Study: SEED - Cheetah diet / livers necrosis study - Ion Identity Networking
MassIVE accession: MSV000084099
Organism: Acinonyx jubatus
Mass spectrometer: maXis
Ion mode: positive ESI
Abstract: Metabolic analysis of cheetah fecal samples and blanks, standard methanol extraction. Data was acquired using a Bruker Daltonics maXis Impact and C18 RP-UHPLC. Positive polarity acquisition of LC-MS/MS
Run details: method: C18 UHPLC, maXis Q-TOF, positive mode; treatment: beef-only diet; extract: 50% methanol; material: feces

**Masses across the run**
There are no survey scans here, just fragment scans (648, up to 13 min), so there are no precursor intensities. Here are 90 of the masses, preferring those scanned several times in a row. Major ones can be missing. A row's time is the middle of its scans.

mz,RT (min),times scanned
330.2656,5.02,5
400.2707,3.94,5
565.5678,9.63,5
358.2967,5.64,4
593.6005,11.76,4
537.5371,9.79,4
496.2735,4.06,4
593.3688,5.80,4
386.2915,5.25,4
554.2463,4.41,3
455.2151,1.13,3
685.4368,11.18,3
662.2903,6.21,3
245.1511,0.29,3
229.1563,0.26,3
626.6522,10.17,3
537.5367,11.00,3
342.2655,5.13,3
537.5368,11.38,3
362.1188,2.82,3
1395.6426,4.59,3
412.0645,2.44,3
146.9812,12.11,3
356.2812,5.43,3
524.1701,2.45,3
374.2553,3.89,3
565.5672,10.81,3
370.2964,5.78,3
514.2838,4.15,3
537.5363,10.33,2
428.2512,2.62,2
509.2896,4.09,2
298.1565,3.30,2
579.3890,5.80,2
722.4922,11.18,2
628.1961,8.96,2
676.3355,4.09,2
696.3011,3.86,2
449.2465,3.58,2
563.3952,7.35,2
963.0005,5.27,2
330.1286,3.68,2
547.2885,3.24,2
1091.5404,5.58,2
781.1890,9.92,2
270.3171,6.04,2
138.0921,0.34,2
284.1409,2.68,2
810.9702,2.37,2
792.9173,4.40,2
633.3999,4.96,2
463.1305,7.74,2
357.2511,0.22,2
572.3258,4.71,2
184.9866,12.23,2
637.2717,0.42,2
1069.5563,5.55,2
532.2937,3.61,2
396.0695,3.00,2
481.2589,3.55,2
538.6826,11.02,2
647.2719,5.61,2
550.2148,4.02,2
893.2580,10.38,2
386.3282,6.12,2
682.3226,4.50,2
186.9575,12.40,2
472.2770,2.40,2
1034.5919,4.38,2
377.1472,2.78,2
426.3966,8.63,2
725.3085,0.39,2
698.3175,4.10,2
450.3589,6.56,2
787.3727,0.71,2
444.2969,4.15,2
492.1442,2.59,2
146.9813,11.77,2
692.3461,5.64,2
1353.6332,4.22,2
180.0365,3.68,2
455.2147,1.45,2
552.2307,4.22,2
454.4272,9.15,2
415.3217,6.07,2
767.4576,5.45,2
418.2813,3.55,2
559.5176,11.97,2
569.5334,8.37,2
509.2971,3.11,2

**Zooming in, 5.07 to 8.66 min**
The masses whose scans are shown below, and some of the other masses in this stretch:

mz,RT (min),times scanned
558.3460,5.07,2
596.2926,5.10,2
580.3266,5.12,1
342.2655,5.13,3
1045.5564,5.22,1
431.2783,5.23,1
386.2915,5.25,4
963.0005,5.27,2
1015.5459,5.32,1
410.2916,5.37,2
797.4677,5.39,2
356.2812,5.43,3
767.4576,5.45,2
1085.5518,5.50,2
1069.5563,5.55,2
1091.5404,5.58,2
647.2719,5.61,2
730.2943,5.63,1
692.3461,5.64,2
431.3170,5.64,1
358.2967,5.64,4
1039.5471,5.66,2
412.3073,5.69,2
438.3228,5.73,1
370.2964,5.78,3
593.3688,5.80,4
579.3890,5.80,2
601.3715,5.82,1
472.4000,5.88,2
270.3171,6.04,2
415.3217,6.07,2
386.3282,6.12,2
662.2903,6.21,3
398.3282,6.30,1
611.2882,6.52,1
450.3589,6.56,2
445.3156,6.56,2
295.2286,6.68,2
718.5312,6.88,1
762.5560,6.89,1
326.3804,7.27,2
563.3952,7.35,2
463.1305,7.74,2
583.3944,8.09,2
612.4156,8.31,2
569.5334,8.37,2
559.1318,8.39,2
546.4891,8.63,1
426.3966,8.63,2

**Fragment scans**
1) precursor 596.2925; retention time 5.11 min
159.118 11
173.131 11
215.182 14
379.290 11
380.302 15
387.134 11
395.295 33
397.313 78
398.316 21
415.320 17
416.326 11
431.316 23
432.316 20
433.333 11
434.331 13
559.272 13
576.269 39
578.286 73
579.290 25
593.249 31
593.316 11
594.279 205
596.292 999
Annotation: Mass differences fit H2O to 578.286. Ranked ion formulas (unconfirmed): C30H48NO7P2+ 0.88. The first would be C30H47NO7P2 as [M+H]+. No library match.

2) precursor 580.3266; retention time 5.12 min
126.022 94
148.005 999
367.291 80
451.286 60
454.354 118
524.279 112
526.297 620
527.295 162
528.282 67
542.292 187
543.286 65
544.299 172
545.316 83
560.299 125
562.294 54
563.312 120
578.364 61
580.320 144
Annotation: Mass differences fit 3 H2O to 526.297. [M+Na]+ of C29H51NO7S; a weak lead is CC(CCCC(C)C1CCC2C3C(O)CC4CC(O)CCC4(C)C3CC(O)C12C)C(=O)NCCS(=O)(=O)O or something close to it. (p = 0.51) Likely class: Steroids and steroid derivatives. Another ion of the same compound would help confirm this.

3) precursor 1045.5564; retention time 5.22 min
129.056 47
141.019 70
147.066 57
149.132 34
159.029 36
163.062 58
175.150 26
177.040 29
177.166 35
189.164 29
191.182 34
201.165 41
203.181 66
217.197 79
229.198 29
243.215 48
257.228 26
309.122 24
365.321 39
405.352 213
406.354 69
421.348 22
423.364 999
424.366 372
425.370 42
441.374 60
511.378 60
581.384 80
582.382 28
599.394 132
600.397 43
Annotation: Ion C52H85O21+, likely [M+H]+ of C52H84O21; structure open. (p = 0.95).
Chance of each structure for C52H84O21 [M+H]+:
  CC1OC(OC2C(OC3C(OC4CCC5(C)C(CCC6(C)C5CC=C5C7CC(C)(C)CC(OC8OCC(O)C(O)C8O)C7(C)CCC56C)C4(C)CO)OC(C(=O)O)C(O)C3O)OCC(O)C2O)C(O)C(O)C1O 0.18
  none of these 0.82

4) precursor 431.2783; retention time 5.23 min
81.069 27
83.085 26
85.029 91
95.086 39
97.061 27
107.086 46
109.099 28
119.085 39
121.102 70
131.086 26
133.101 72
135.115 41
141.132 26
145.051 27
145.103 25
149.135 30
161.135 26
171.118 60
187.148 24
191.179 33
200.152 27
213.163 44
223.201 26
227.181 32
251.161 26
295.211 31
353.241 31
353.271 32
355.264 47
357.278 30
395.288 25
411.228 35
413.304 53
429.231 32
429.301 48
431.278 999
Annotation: Mass differences fit C2H2O3 to 357.278. Composition C24H40NaO5+; not identified further. This scan alone may not settle the call. (p = 0.94)

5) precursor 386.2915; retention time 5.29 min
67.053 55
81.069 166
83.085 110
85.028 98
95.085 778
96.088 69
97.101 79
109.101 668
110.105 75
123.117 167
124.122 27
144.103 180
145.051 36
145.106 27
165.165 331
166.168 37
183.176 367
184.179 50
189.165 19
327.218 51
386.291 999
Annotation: Ion C21H40NO5+, likely [M+H]+ of C21H39NO5; structure open. (p = 0.85)

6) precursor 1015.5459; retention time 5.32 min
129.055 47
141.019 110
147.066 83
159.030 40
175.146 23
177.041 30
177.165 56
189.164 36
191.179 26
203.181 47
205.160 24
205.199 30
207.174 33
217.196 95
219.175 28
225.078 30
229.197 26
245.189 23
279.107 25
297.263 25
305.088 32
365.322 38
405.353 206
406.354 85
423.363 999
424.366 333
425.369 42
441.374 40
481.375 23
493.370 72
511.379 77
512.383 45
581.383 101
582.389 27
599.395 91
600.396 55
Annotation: Ion C51H83O20+, likely [M+H]+ of C51H82O20; structure open. (p = 0.90)

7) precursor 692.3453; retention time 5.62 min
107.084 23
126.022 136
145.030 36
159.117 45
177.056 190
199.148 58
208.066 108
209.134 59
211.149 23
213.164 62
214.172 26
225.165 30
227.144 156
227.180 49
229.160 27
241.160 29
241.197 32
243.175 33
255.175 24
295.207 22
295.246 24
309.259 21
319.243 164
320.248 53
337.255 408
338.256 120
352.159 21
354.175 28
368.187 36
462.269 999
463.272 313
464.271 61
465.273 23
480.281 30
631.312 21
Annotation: Ion C36H54NO10S+, likely [M+H]+ of C36H53NO10S; structure open. (p = 0.91). Likely class: Steroids and steroid derivatives.
Chance of each structure for C36H53NO10S [M+H]+:
  COc1cc(C=CC(=O)OC2CCC3(C)C(C2)CC(O)C2C3CC(O)C3(C)C(C(C)CCC(=O)NCCS(=O)(=O)O)CCC23)ccc1O (in silico) 0.17
  none of these 0.83

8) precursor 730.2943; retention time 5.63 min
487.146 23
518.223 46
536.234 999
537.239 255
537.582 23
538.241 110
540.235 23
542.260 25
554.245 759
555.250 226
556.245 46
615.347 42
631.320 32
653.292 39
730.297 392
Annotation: Ranked ion formulas (unconfirmed): C33H48NO17+ 0.51. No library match.

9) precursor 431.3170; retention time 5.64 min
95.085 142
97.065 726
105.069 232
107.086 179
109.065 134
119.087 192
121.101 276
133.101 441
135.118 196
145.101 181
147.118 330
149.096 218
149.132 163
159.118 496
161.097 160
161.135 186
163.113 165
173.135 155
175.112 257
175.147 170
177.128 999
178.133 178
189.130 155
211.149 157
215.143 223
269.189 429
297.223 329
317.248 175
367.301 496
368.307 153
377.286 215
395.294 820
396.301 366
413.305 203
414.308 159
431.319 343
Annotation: C27H42O4, [M+H]+: CC(CCCC(C)C1CCC2C3C(O)CC4=CC(=O)CCC4(C)C3CCC12C)C(=O)O or an isomer (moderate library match). Could also be CC(CCCC(C)C1CCC2C3C(O)C=C4CC(=O)CCC4(C)C3CCC12C)C(=O)O. (Lipids and lipid-like molecules > Steroids and steroid derivatives)

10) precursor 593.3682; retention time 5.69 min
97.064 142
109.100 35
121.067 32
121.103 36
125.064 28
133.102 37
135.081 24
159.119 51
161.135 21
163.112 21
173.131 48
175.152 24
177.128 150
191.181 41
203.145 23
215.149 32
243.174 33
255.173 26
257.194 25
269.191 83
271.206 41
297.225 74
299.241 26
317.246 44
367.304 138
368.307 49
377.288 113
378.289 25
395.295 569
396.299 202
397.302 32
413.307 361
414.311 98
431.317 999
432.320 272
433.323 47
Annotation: Ion C33H53O9+, likely [M+H]+ of C33H52O9; structure open. (p = 0.98) Likely class: Steroids and steroid derivatives.

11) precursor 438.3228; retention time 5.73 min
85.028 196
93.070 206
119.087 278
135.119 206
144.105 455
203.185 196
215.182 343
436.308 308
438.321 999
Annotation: Ion formula probably C25H44NO5+. This scan alone may not settle the call. (p = 0.69)

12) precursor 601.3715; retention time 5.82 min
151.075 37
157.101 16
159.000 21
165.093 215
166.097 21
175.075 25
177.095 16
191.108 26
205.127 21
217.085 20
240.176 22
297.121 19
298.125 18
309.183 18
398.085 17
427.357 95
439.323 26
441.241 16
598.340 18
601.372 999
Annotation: Ion C33H54NaO8+, likely [M+Na]+ of C33H54O8; structure open. (p = 0.91) Likely class: Steroids and steroid derivatives. Another ion of the same compound would help confirm this.

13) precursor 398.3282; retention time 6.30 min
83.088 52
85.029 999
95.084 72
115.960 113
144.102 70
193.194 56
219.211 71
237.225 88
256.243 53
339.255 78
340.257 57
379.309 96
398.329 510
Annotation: acylcarnitine; CAR 16:1; C23H43NO4; [M+H]+.

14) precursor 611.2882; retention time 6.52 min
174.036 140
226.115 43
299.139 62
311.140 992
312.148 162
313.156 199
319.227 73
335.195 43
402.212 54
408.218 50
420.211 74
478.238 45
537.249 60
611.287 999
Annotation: Ion C35H39N4O6+, likely [M+H]+ of C35H38N4O6; structure open. (p = 0.85) Likely class: Tetrapyrroles and derivatives. This scan alone may not settle the call.

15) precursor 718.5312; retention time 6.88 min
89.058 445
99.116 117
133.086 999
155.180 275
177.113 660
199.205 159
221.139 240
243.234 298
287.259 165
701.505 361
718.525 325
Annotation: Ion C35H76NO13+, likely [M+NH4]+ of C35H72O13; structure open. (p = 0.95). Likely class: Organooxygen compounds.
Chance of each structure for C35H72O13 [M+NH4]+:
  CCCCCCCCCCCOCCOCCOCCOCCOCCOCCOCCOCCOCCOCCOCCOCCO 0.43
  none of these 0.57

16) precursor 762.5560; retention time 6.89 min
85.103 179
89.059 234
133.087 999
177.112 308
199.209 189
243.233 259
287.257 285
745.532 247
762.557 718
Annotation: Ion C37H80NO14+, likely [M+NH4]+ of C37H76O14; structure open. (p = 0.93). Likely class: Organooxygen compounds.
Chance of each structure for C37H76O14 [M+NH4]+:
  CCCCCCCCCCCOCCOCCOCCOCCOCCOCCOCCOCCOCCOCCOCCOCCOCCO 0.50
  none of these 0.50

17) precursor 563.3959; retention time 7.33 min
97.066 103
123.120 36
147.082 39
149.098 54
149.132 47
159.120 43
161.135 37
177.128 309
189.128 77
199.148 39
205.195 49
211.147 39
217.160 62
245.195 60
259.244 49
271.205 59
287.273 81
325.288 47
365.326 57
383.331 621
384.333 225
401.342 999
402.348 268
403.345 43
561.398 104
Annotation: Ion C33H55O7+, likely [M+H]+ of C33H54O7; structure open. (p = 0.96) Likely class: Steroids and steroid derivatives.

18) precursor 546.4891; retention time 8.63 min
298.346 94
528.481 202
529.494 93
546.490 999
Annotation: Composition C35H64NO3+; not identified further. (p = 0.96) Likely class: Prenol lipids.

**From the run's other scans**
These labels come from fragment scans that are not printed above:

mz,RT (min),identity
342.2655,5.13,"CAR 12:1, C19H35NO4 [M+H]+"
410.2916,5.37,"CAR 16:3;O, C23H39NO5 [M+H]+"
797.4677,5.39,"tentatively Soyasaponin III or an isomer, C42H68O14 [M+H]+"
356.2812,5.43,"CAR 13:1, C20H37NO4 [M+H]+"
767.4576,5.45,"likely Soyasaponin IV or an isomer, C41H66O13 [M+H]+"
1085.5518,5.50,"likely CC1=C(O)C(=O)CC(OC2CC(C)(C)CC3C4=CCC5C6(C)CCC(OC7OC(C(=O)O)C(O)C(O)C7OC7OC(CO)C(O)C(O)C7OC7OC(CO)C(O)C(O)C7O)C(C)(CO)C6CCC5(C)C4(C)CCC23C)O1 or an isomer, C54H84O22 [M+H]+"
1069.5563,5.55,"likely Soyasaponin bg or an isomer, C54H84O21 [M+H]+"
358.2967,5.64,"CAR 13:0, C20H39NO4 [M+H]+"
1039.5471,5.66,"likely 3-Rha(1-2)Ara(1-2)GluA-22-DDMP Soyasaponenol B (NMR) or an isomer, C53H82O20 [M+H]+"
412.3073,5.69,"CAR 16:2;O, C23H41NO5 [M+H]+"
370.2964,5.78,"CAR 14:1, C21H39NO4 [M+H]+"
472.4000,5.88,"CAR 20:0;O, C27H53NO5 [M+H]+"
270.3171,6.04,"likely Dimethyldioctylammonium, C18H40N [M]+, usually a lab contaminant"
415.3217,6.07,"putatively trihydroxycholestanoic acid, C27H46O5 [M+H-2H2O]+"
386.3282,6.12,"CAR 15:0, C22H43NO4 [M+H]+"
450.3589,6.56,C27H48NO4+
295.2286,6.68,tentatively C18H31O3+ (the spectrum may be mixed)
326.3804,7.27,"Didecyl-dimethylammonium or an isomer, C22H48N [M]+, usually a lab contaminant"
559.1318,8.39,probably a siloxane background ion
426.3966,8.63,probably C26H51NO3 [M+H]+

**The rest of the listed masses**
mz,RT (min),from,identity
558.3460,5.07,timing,probably [M+H]+ of the molecule that gives 580.3266 (C29H51NO7S)
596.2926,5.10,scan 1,unknown
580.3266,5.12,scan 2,"tentatively CC(CCCC(C)C1CCC2C3C(O)CC4CC(O)CCC4(C)C3CC(O)C12C)C(=O)NCCS(=O)(=O)O or an isomer, C29H51NO7S [M+Na]+"
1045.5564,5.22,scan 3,probably C52H84O21 [M+H]+
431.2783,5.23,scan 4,probably C24H40NaO5+
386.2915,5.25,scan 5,probably C21H39NO5 [M+H]+
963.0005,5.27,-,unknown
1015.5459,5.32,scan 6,probably C51H82O20 [M+H]+
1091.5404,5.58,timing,probably [M+Na]+ of the molecule that gives 1069.5563 (likely Soyasaponin bg or an isomer)
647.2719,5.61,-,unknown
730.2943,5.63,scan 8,unknown
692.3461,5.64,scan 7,probably C36H53NO10S [M+H]+
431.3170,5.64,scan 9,"tentatively CC(CCCC(C)C1CCC2C3C(O)CC4=CC(=O)CCC4(C)C3CCC12C)C(=O)O or an isomer, C27H42O4 [M+H]+"
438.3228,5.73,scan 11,tentatively C25H44NO5+
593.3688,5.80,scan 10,probably C33H52O9 [M+H]+
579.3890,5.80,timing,probably [M+H]+ of the molecule that gives 601.3715 (C33H54O8)
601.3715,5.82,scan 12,probably C33H54O8 [M+Na]+
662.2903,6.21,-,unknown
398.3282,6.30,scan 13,"CAR 16:1, C23H43NO4 [M+H]+"
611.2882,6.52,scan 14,probably C35H38N4O6 [M+H]+
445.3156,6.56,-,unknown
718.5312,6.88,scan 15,probably C35H72O13 [M+NH4]+
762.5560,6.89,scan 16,probably C37H76O14 [M+NH4]+
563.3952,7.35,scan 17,probably C33H54O7 [M+H]+
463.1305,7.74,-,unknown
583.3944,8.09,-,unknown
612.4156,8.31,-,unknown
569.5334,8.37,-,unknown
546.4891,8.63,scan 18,C35H64NO3+

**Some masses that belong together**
- At 5.12 min, 2 masses probably come from one molecule, tentatively CC(CCCC(C)C1CCC2C3C(O)CC4CC(O)CCC4(C)C3CC(O)C12C)C(=O)NCCS(=O)(=O)O or an isomer (C29H51NO7S): 580.3266 [M+Na]+ and 558.3460 [M+H]+.
- At 5.55 min, 2 masses probably come from one molecule, likely Soyasaponin bg or an isomer (C54H84O21): 1069.5563 [M+H]+ and 1091.5404 [M+Na]+.
- At 5.82 min, 2 masses probably come from one molecule, C33H54O8: 601.3715 [M+Na]+ and 579.3890 [M+H]+.